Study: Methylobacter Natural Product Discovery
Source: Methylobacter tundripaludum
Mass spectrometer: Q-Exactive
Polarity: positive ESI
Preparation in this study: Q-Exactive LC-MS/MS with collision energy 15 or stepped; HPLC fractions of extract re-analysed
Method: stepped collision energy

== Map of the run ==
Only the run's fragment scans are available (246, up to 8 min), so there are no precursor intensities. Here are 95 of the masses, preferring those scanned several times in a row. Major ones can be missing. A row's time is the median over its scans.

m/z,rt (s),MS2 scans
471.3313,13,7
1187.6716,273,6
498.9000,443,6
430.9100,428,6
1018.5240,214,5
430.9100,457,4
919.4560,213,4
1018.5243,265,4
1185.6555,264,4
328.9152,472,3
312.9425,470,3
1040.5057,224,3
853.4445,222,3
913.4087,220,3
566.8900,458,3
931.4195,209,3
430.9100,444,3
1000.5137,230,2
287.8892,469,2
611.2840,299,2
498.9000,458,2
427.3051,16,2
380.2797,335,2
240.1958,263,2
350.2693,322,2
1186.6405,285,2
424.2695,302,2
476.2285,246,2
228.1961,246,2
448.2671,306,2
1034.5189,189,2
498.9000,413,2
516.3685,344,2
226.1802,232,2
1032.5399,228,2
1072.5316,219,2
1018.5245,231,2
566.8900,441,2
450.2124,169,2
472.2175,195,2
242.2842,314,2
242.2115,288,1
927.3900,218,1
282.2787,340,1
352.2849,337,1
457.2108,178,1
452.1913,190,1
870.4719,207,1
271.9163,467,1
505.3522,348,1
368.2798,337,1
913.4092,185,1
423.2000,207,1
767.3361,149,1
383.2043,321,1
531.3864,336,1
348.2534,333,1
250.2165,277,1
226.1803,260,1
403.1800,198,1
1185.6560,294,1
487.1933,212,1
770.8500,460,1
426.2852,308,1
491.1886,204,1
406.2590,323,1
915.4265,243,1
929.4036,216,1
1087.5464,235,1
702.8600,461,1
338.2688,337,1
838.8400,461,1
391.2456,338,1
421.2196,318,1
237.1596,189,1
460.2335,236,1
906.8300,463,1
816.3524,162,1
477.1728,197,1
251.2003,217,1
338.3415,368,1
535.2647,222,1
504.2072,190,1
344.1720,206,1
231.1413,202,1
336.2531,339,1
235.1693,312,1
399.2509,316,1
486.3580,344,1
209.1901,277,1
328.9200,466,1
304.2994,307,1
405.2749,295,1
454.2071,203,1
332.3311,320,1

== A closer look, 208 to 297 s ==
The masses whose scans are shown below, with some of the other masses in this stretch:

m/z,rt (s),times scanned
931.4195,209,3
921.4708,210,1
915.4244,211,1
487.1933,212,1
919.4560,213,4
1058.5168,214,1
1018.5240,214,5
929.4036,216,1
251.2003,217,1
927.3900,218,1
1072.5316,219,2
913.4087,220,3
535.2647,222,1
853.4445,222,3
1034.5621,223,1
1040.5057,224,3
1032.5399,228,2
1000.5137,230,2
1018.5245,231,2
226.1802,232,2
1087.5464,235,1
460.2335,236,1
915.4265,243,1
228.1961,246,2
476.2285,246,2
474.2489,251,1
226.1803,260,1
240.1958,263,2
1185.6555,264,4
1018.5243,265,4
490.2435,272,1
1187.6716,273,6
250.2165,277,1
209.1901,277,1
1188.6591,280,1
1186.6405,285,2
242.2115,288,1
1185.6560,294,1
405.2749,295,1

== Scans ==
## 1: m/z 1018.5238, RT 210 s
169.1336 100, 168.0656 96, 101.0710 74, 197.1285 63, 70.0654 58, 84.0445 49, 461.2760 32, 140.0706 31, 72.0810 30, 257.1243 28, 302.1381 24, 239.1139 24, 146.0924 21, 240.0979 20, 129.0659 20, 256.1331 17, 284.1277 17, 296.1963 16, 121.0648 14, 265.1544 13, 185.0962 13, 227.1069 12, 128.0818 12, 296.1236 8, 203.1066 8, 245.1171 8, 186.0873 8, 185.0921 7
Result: Fragments with one fitting formula: 168.0656 C8H10NO3+, 146.0924 C5H12N3O2+, 140.0706 C7H10NO2+, 129.0659 C5H9N2O2+, 128.0818 C5H10N3O+, 121.0648 C8H9O+, 101.0710 C4H9N2O+, 84.0445 C4H6NO+, 72.0810 C4H10N+, 70.0654 C4H8N+. Possible markers: 84.0445 (glutamate or glutamine fragment), 70.0654 (proline immonium). Formula: undetermined. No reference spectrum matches.

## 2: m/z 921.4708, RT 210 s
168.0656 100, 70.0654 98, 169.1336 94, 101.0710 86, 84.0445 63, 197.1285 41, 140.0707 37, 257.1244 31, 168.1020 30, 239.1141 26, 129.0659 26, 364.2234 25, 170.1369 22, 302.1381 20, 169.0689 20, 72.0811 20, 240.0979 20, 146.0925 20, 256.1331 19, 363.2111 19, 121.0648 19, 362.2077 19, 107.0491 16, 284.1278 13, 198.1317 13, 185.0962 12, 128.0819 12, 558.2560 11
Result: Likely formula C46H64N8O12 ([M+H]+, ion C46H65N8O12+). This scan alone may not settle the call.
Peak assignments: 302.1381 = C17H20NO4+ | 284.1278 = C17H18NO3+ | 256.1331 = C16H18NO2+ | 240.0979 = C10H14N3O4+ | 239.1141 = C10H15N4O3+ | 197.1285 = C10H17N2O2+ | 185.0962 = C13H13O+ | 169.1336 = C9H17N2O+ | 168.1020 = C9H14NO2+ | 168.0656 = C8H10NO3+ | 146.0925 = C5H12N3O2+ | 140.0707 = C7H10NO2+ | 129.0659 = C5H9N2O2+ | 128.0819 = C5H10N3O+ | 121.0648 = C8H9O+ | 107.0491 = C7H7O+ | 101.0710 = C4H9N2O+ | 84.0445 = C4H6NO+ | 72.0811 = C4H10N+ | 70.0654 = C4H8N+

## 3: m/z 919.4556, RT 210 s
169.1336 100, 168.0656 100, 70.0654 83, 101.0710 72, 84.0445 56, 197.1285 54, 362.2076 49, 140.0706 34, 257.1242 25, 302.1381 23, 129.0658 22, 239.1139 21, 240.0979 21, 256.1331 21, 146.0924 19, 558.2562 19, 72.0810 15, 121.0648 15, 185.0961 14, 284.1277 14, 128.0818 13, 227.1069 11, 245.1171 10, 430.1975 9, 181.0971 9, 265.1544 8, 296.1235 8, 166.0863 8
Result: Fragments with one fitting formula: 146.0924 C5H12N3O2+, 129.0658 C5H9N2O2+, 128.0818 C5H10N3O+, 121.0648 C8H9O+, 101.0710 C4H9N2O+, 84.0445 C4H6NO+, 72.0810 C4H10N+, 70.0654 C4H8N+. Possible markers: 84.0445 (glutamate or glutamine fragment), 70.0654 (proline immonium). Formula: undetermined. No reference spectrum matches.

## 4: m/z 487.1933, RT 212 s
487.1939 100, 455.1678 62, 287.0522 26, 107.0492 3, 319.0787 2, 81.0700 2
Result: Likely formula C24H32O9 ([M+Na]+, ion C24H32NaO9+).
Peak assignments: 487.1939 = precursor | 455.1678 = C23H28NaO8+ loss of CH4O | 287.0522 = C13H12NaO6+ | 107.0492 = C7H7O+

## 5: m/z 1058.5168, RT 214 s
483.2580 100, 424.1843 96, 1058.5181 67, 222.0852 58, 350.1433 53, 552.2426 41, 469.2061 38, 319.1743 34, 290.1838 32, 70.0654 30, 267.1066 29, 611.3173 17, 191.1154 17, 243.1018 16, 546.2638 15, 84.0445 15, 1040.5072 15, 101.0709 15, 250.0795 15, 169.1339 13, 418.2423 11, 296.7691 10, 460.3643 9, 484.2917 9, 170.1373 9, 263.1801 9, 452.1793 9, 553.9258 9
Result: Losses from the precursor: H2O to 1040.5072. Fragments with one fitting formula: 169.1339 C9H17N2O+, 101.0709 C4H9N2O+, 84.0445 C4H6NO+, 70.0654 C4H8N+. Possible markers: 70.0654 (proline immonium). Formula: undetermined. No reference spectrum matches.

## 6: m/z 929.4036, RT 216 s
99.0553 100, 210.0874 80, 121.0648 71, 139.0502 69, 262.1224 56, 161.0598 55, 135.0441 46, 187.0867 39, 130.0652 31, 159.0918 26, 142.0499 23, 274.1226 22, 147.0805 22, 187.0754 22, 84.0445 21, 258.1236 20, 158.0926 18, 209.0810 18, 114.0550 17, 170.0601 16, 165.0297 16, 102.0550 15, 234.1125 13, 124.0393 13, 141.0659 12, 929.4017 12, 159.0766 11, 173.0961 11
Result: Likely formula C46H56N8O13 ([M+H]+, ion C46H57N8O13+).
Peak assignments: 929.4017 = precursor | 274.1226 = C19H16NO+ | 262.1224 = C18H16NO+ | 258.1236 = C14H16N3O2+ | 234.1125 = C13H16NO3+ | 210.0874 = C9H12N3O3+ | 209.0810 = C11H13O4+ | 187.0867 = C11H11N2O+ | 187.0754 = C12H11O2+ | 173.0961 = C12H13O+ | 170.0601 = C11H8NO+ | 165.0297 = C7H5N2O3+ | 161.0598 = C10H9O2+ | 159.0918 = C10H11N2+ | 159.0766 = C6H11N2O3+ | 158.0926 = C6H12N3O2+ | 147.0805 = C10H11O+ | 142.0499 = C6H8NO3+ | 141.0659 = C6H9N2O2+ | 139.0502 = C6H7N2O2+ | 135.0441 = C8H7O2+ | 130.0652 = C9H8N+ | 124.0393 = C6H6NO2+ | 121.0648 = C8H9O+ | 114.0550 = C5H8NO2+ | 102.0550 = C4H8NO2+ | 99.0553 = C4H7N2O+ | 84.0445 = C4H6NO+

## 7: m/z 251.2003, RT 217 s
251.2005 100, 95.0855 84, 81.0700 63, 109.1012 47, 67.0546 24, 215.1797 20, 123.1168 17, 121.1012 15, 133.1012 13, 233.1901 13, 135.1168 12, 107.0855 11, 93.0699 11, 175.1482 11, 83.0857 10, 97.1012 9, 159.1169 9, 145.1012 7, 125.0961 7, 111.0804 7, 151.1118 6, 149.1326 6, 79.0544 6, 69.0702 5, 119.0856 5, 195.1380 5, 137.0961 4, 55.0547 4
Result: Composition C16H27O2+; not identified further. Class: Fatty Acyls.
Peak assignments: 251.2005 = precursor | 233.1901 = C16H25O+ loss of H2O | 215.1797 = C16H23+ loss of 2 H2O | 195.1380 = C12H19O2+ loss of C4H8 | 175.1482 = C13H19+ loss of C3H8O2 | 151.1118 = C10H15O+ loss of C6H12O | 149.1326 = C11H17+ loss of C5H10O2 | 137.0961 = C9H13O+ loss of C7H14O | 135.1168 = C10H15+ loss of C6H12O2 | 133.1012 = C10H13+ loss of C6H14O2 | 125.0961 = C8H13O+ loss of C8H14O | 123.1168 = C9H15+ loss of C7H12O2 | 121.1012 = C9H13+ loss of C7H14O2 | 119.0856 = C9H11+ loss of C7H16O2 | 111.0804 = C7H11O+ loss of C9H16O | 109.1012 = C8H13+ loss of C8H14O2 | 107.0855 = C8H11+ loss of C8H16O2 | 97.1012 = C7H13+ loss of C9H14O2 | 95.0855 = C7H11+ loss of C9H16O2 | 93.0699 = C7H9+ loss of C9H18O2 | 83.0857 = C6H11+ loss of C10H16O2 | 81.0700 = C6H9+ loss of C10H18O2 | 79.0544 = C6H7+ loss of C10H20O2 | 69.0702 = C5H9+ loss of C11H18O2 | 67.0546 = C5H7+ loss of C11H20O2 | 55.0547 = C4H7+ loss of C12H20O2

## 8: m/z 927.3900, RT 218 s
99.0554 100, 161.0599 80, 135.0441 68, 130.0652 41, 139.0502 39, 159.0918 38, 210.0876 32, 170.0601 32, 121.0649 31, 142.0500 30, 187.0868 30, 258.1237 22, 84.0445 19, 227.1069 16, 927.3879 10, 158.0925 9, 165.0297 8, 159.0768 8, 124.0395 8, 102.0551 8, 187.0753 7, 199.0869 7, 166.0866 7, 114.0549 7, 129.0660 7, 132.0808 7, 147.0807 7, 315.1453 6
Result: Fragments with one fitting formula: 159.0918 C10H11N2+, 159.0768 C6H11N2O3+, 142.0500 C6H8NO3+, 139.0502 C6H7N2O2+, 132.0808 C9H10N+, 130.0652 C9H8N+, 129.0660 C5H9N2O2+, 124.0395 C6H6NO2+, 121.0649 C8H9O+, 114.0549 C5H8NO2+, 102.0551 C4H8NO2+, 99.0554 C4H7N2O+, 84.0445 C4H6NO+. Possible markers: 159.0918 (tryptophan immonium), 130.0652 (indole methylene), 84.0445 (glutamate or glutamine fragment). Formula: undetermined. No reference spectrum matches.

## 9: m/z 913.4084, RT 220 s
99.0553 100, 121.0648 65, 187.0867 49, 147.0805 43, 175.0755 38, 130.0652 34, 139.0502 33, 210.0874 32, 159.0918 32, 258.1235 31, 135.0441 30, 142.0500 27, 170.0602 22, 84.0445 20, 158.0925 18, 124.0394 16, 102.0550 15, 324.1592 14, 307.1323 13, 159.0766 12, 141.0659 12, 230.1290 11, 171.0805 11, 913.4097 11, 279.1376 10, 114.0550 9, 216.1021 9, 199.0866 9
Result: Best ion formula, uncertain: C46H57N8O12+.
Peak assignments: 913.4097 = precursor | 324.1592 = C20H22NO3+ | 279.1376 = C19H19O2+ | 258.1235 = C14H16N3O2+ | 230.1290 = C13H16N3O+ | 216.1021 = C13H14NO2+ | 210.0874 = C9H12N3O3+ | 199.0866 = C12H11N2O+ | 187.0867 = C11H11N2O+ | 175.0755 = C11H11O2+ | 171.0805 = C12H11O+ | 170.0602 = C11H8NO+ | 159.0918 = C10H11N2+ | 159.0766 = C6H11N2O3+ | 158.0925 = C6H12N3O2+ | 147.0805 = C10H11O+ | 142.0500 = C6H8NO3+ | 141.0659 = C6H9N2O2+ | 139.0502 = C6H7N2O2+ | 135.0441 = C8H7O2+ | 130.0652 = C9H8N+ | 124.0394 = C6H6NO2+ | 121.0648 = C8H9O+ | 114.0550 = C5H8NO2+ | 102.0550 = C4H8NO2+ | 99.0553 = C4H7N2O+ | 84.0445 = C4H6NO+

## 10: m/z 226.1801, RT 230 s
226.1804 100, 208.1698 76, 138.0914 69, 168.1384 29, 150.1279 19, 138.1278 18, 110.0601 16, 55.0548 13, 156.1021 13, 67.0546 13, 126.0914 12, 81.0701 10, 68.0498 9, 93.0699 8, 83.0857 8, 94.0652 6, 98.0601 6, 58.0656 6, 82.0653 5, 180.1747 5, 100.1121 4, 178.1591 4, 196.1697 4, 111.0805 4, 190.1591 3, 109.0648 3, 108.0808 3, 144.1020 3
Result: Composition C13H24NO2+; not identified further.
Peak assignments: 226.1804 = precursor | 208.1698 = C13H22NO+ loss of H2O | 196.1697 = C12H22NO+ loss of CH2O | 190.1591 = C13H20N+ loss of 2 H2O | 180.1747 = C12H22N+ loss of CH2O2 | 178.1591 = C12H20N+ loss of CH4O2 | 168.1384 = C10H18NO+ loss of C3H6O | 156.1021 = C8H14NO2+ loss of C5H10 | 150.1279 = C10H16N+ loss of C3H8O2 | 138.1278 = C9H16N+ loss of C4H8O2 | 138.0914 = C8H12NO+ loss of C5H12O | 126.0914 = C7H12NO+ loss of C6H12O | 111.0805 = C7H11O+ loss of C6H13NO | 110.0601 = C6H8NO+ loss of C7H16O | 109.0648 = C7H9O+ loss of C6H15NO | 100.1121 = C6H14N+ loss of C7H10O2 | 98.0601 = C5H8NO+ loss of C8H16O | 94.0652 = C6H8N+ loss of C7H16O2 | 93.0699 = C7H9+ loss of C6H15NO2 | 83.0857 = C6H11+ loss of C7H13NO2 | 82.0653 = C5H8N+ loss of C8H16O2 | 81.0701 = C6H9+ loss of C7H15NO2 | 68.0498 = C4H6N+ loss of C9H18O2 | 67.0546 = C5H7+ loss of C8H17NO2 | 58.0656 = C3H8N+ loss of C10H16O2 | 55.0548 = C4H7+ loss of C9H17NO2

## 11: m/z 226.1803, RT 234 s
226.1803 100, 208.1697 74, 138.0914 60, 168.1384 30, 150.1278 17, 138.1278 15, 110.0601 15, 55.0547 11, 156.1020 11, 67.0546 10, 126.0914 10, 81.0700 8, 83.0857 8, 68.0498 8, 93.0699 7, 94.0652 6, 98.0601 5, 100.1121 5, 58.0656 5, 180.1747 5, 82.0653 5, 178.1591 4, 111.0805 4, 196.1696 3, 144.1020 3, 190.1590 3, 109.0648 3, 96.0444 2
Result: Composition C13H24NO2+; not identified further.
Peak assignments: 226.1803 = precursor | 208.1697 = C13H22NO+ loss of H2O | 196.1696 = C12H22NO+ loss of CH2O | 190.1590 = C13H20N+ loss of 2 H2O | 180.1747 = C12H22N+ loss of CH2O2 | 178.1591 = C12H20N+ loss of CH4O2 | 168.1384 = C10H18NO+ loss of C3H6O | 156.1020 = C8H14NO2+ loss of C5H10 | 150.1278 = C10H16N+ loss of C3H8O2 | 144.1020 = C7H14NO2+ loss of C6H10 | 138.1278 = C9H16N+ loss of C4H8O2 | 138.0914 = C8H12NO+ loss of C5H12O | 126.0914 = C7H12NO+ loss of C6H12O | 111.0805 = C7H11O+ loss of C6H13NO | 110.0601 = C6H8NO+ loss of C7H16O | 100.1121 = C6H14N+ loss of C7H10O2 | 98.0601 = C5H8NO+ loss of C8H16O | 94.0652 = C6H8N+ loss of C7H16O2 | 93.0699 = C7H9+ loss of C6H15NO2 | 83.0857 = C6H11+ loss of C7H13NO2 | 82.0653 = C5H8N+ loss of C8H16O2 | 81.0700 = C6H9+ loss of C7H15NO2 | 68.0498 = C4H6N+ loss of C9H18O2 | 67.0546 = C5H7+ loss of C8H17NO2 | 58.0656 = C3H8N+ loss of C10H16O2 | 55.0547 = C4H7+ loss of C9H17NO2

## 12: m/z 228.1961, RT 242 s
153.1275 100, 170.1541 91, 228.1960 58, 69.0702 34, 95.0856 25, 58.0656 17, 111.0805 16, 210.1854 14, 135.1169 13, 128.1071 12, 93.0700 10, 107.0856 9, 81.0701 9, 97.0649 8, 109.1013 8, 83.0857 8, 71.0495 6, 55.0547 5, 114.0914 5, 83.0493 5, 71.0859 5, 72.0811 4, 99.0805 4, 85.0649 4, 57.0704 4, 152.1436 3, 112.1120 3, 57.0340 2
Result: Likely formula C13H25NO2 ([M+H]+, ion C13H26NO2+).
Peak assignments: 228.1960 = precursor | 210.1854 = C13H24NO+ loss of H2O | 170.1541 = C10H20NO+ loss of C3H6O | 153.1275 = C10H17O+ loss of C3H9NO | 135.1169 = C10H15+ | 128.1071 = C7H14NO+ loss of C6H12O | 114.0914 = C6H12NO+ loss of C7H14O | 111.0805 = C7H11O+ loss of C6H15NO | 109.1013 = C8H13+ loss of C5H13NO2 | 107.0856 = C8H11+ | 97.0649 = C6H9O+ loss of C7H17NO | 95.0856 = C7H11+ loss of C6H15NO2 | 93.0700 = C7H9+ | 83.0857 = C6H11+ loss of C7H15NO2 | 83.0493 = C5H7O+ loss of C8H19NO | 81.0701 = C6H9+ loss of C7H17NO2 | 72.0811 = C4H10N+ loss of C9H16O2 | 71.0859 = C5H11+ loss of C8H15NO2 | 71.0495 = C4H7O+ loss of C9H19NO | 69.0702 = C5H9+ loss of C8H17NO2 | 58.0656 = C3H8N+ loss of C10H18O2 | 55.0547 = C4H7+ loss of C9H19NO2

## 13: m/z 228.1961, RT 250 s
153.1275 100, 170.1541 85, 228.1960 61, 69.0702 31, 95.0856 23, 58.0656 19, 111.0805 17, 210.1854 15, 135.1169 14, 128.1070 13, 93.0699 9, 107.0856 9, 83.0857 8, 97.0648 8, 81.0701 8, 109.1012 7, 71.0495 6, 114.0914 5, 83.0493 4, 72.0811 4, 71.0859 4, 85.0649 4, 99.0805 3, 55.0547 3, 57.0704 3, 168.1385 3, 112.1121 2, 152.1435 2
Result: Likely formula C13H25NO2 ([M+H]+, ion C13H26NO2+).
Peak assignments: 228.1960 = precursor | 210.1854 = C13H24NO+ loss of H2O | 170.1541 = C10H20NO+ loss of C3H6O | 153.1275 = C10H17O+ loss of C3H9NO | 135.1169 = C10H15+ | 128.1070 = C7H14NO+ loss of C6H12O | 114.0914 = C6H12NO+ loss of C7H14O | 111.0805 = C7H11O+ loss of C6H15NO | 109.1012 = C8H13+ loss of C5H13NO2 | 107.0856 = C8H11+ | 97.0648 = C6H9O+ loss of C7H17NO | 95.0856 = C7H11+ loss of C6H15NO2 | 93.0699 = C7H9+ | 83.0857 = C6H11+ loss of C7H15NO2 | 83.0493 = C5H7O+ loss of C8H19NO | 81.0701 = C6H9+ loss of C7H17NO2 | 72.0811 = C4H10N+ loss of C9H16O2 | 71.0495 = C4H7O+ loss of C9H19NO | 69.0702 = C5H9+ loss of C8H17NO2 | 58.0656 = C3H8N+ loss of C10H18O2

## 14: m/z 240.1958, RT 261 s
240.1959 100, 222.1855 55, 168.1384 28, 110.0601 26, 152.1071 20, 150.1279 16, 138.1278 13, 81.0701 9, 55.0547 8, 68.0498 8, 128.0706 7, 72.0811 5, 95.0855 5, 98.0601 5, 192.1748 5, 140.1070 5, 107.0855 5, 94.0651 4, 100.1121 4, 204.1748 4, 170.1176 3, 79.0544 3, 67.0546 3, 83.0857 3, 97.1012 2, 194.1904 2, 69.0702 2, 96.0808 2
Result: Composition C14H26NO2+; not identified further.
Peak assignments: 240.1959 = precursor | 222.1855 = C14H24NO+ loss of H2O | 204.1748 = C14H22N+ loss of 2 H2O | 194.1904 = C13H24N+ loss of CH2O2 | 192.1748 = C13H22N+ loss of CH4O2 | 170.1176 = C9H16NO2+ loss of C5H10 | 168.1384 = C10H18NO+ loss of C4H8O | 152.1071 = C9H14NO+ loss of C5H12O | 150.1279 = C10H16N+ loss of C4H10O2 | 140.1070 = C8H14NO+ loss of C6H12O | 138.1278 = C9H16N+ loss of C5H10O2 | 128.0706 = C6H10NO2+ loss of C8H16 | 110.0601 = C6H8NO+ loss of C8H18O | 107.0855 = C8H11+ loss of C6H15NO2 | 100.1121 = C6H14N+ loss of C8H12O2 | 98.0601 = C5H8NO+ loss of C9H18O | 97.1012 = C7H13+ loss of C7H13NO2 | 95.0855 = C7H11+ loss of C7H15NO2 | 94.0651 = C6H8N+ loss of C8H18O2 | 83.0857 = C6H11+ loss of C8H15NO2 | 81.0701 = C6H9+ loss of C8H17NO2 | 79.0544 = C6H7+ loss of C8H19NO2 | 72.0811 = C4H10N+ loss of C10H16O2 | 69.0702 = C5H9+ loss of C9H17NO2 | 68.0498 = C4H6N+ loss of C10H20O2 | 67.0546 = C5H7+ loss of C9H19NO2 | 55.0547 = C4H7+ loss of C10H19NO2

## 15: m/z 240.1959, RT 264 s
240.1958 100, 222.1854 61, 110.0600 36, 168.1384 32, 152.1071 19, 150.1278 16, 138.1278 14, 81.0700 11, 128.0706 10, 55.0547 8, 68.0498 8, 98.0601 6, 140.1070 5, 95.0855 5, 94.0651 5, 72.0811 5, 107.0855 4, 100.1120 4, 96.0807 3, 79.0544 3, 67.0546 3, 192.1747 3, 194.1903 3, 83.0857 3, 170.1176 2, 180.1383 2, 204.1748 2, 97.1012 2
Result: Composition C14H26NO2+; not identified further.
Peak assignments: 240.1958 = precursor | 222.1854 = C14H24NO+ loss of H2O | 194.1903 = C13H24N+ loss of CH2O2 | 192.1747 = C13H22N+ loss of CH4O2 | 170.1176 = C9H16NO2+ loss of C5H10 | 168.1384 = C10H18NO+ loss of C4H8O | 152.1071 = C9H14NO+ loss of C5H12O | 150.1278 = C10H16N+ loss of C4H10O2 | 140.1070 = C8H14NO+ loss of C6H12O | 138.1278 = C9H16N+ loss of C5H10O2 | 128.0706 = C6H10NO2+ loss of C8H16 | 110.0600 = C6H8NO+ loss of C8H18O | 107.0855 = C8H11+ loss of C6H15NO2 | 100.1120 = C6H14N+ loss of C8H12O2 | 98.0601 = C5H8NO+ loss of C9H18O | 96.0807 = C6H10N+ loss of C8H16O2 | 95.0855 = C7H11+ loss of C7H15NO2 | 94.0651 = C6H8N+ loss of C8H18O2 | 83.0857 = C6H11+ loss of C8H15NO2 | 81.0700 = C6H9+ loss of C8H17NO2 | 79.0544 = C6H7+ loss of C8H19NO2 | 72.0811 = C4H10N+ loss of C10H16O2 | 68.0498 = C4H6N+ loss of C10H20O2 | 67.0546 = C5H7+ loss of C9H19NO2 | 55.0547 = C4H7+ loss of C10H19NO2

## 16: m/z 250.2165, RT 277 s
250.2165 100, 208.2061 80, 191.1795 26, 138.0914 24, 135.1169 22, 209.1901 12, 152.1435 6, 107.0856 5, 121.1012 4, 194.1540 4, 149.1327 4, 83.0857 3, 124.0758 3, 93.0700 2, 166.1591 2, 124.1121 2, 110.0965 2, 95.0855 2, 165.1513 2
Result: Composition C16H28NO+; not identified further.
Peak assignments: 250.2165 = precursor | 209.1901 = C14H25O+ loss of C2H3N | 208.2061 = C14H26N+ loss of C2H2O | 194.1540 = C12H20NO+ loss of C4H8 | 191.1795 = C14H23+ loss of C2H5NO | 152.1435 = C10H18N+ loss of C6H10O | 149.1327 = C11H17+ loss of C5H11NO | 138.0914 = C8H12NO+ loss of C8H16 | 135.1169 = C10H15+ loss of C6H13NO | 121.1012 = C9H13+ loss of C7H15NO | 107.0856 = C8H11+ loss of C8H17NO | 83.0857 = C6H11+ loss of C10H17NO

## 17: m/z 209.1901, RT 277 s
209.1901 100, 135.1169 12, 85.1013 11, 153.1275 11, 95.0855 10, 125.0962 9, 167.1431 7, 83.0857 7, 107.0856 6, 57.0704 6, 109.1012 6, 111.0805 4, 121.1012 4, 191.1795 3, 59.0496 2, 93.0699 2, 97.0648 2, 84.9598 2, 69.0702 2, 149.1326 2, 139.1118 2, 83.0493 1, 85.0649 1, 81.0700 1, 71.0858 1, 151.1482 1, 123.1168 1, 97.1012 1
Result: Composition C14H25O+; not identified further.
Peak assignments: 209.1901 = precursor | 191.1795 = C14H23+ loss of H2O | 167.1431 = C11H19O+ loss of C3H6 | 153.1275 = C10H17O+ loss of C4H8 | 151.1482 = C11H19+ loss of C3H6O | 149.1326 = C11H17+ loss of C3H8O | 139.1118 = C9H15O+ loss of C5H10 | 135.1169 = C10H15+ loss of C4H10O | 125.0962 = C8H13O+ loss of C6H12 | 123.1168 = C9H15+ loss of C5H10O | 121.1012 = C9H13+ loss of C5H12O | 111.0805 = C7H11O+ loss of C7H14 | 109.1012 = C8H13+ loss of C6H12O | 107.0856 = C8H11+ loss of C6H14O | 97.1012 = C7H13+ loss of C7H12O | 97.0648 = C6H9O+ loss of C8H16 | 95.0855 = C7H11+ loss of C7H14O | 93.0699 = C7H9+ loss of C7H16O | 85.1013 = C6H13+ loss of C8H12O | 85.0649 = C5H9O+ loss of C9H16 | 83.0857 = C6H11+ loss of C8H14O | 83.0493 = C5H7O+ loss of C9H18 | 81.0700 = C6H9+ loss of C8H16O | 71.0858 = C5H11+ loss of C9H14O | 69.0702 = C5H9+ loss of C9H16O | 59.0496 = C3H7O+ loss of C11H18 | 57.0704 = C4H9+ loss of C10H16O

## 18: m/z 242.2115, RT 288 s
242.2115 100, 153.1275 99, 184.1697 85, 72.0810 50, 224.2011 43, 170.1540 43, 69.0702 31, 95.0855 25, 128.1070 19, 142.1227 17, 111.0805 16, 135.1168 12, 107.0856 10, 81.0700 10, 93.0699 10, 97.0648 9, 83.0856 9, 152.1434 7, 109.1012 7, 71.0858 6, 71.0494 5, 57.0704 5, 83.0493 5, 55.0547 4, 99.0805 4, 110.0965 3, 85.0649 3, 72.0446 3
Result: Composition C14H28NO2+; not identified further.
Peak assignments: 242.2115 = precursor | 224.2011 = C14H26NO+ loss of H2O | 184.1697 = C11H22NO+ loss of C3H6O | 170.1540 = C10H20NO+ loss of C4H8O | 153.1275 = C10H17O+ loss of C4H11NO | 152.1434 = C10H18N+ loss of C4H10O2 | 142.1227 = C8H16NO+ loss of C6H12O | 128.1070 = C7H14NO+ loss of C7H14O | 111.0805 = C7H11O+ loss of C7H17NO | 109.1012 = C8H13+ loss of C6H15NO2 | 107.0856 = C8H11+ | 97.0648 = C6H9O+ loss of C8H19NO | 95.0855 = C7H11+ loss of C7H17NO2 | 93.0699 = C7H9+ | 83.0856 = C6H11+ loss of C8H17NO2 | 83.0493 = C5H7O+ loss of C9H21NO | 81.0700 = C6H9+ loss of C8H19NO2 | 72.0810 = C4H10N+ loss of C10H18O2 | 71.0858 = C5H11+ loss of C9H17NO2 | 71.0494 = C4H7O+ loss of C10H21NO | 69.0702 = C5H9+ loss of C9H19NO2 | 57.0704 = C4H9+ loss of C10H19NO2

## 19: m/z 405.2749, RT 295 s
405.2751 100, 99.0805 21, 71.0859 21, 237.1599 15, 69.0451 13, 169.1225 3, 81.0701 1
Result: Best ion formula, uncertain: C23H37N2O4+.
Peak assignments: 405.2751 = precursor | 237.1599 = C13H21N2O2+ loss of C10H16O2 | 169.1225 = C10H17O2+ | 99.0805 = C6H11O+ | 81.0701 = C6H9+ | 71.0859 = C5H11+ | 69.0451 = C3H5N2+

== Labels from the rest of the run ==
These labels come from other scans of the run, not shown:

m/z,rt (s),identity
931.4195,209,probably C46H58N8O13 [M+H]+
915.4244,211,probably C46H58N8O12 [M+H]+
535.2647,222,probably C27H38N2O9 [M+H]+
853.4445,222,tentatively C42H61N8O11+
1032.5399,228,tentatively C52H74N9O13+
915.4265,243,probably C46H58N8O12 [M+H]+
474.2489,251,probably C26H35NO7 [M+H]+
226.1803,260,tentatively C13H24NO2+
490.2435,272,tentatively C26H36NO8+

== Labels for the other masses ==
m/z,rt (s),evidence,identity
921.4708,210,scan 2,probably C46H64N8O12 [M+H]+
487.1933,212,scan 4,probably C24H32O9 [M+Na]+
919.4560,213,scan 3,unknown
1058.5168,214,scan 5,unknown
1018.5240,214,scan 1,unknown
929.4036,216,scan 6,probably C46H56N8O13 [M+H]+
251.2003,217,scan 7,C16H27O2+
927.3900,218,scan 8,unknown
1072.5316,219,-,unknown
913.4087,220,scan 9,tentatively C46H57N8O12+
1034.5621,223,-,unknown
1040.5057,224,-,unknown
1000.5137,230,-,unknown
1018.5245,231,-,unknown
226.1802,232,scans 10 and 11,C13H24NO2+
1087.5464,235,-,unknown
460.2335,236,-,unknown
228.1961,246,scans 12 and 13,probably C13H25NO2 [M+H]+
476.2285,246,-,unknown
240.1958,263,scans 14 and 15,C14H26NO2+
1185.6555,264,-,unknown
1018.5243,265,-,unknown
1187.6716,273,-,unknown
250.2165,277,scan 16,C16H28NO+
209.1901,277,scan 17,C14H25O+
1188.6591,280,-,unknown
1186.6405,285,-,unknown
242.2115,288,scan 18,C14H28NO2+
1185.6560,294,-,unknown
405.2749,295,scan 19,tentatively C23H37N2O4+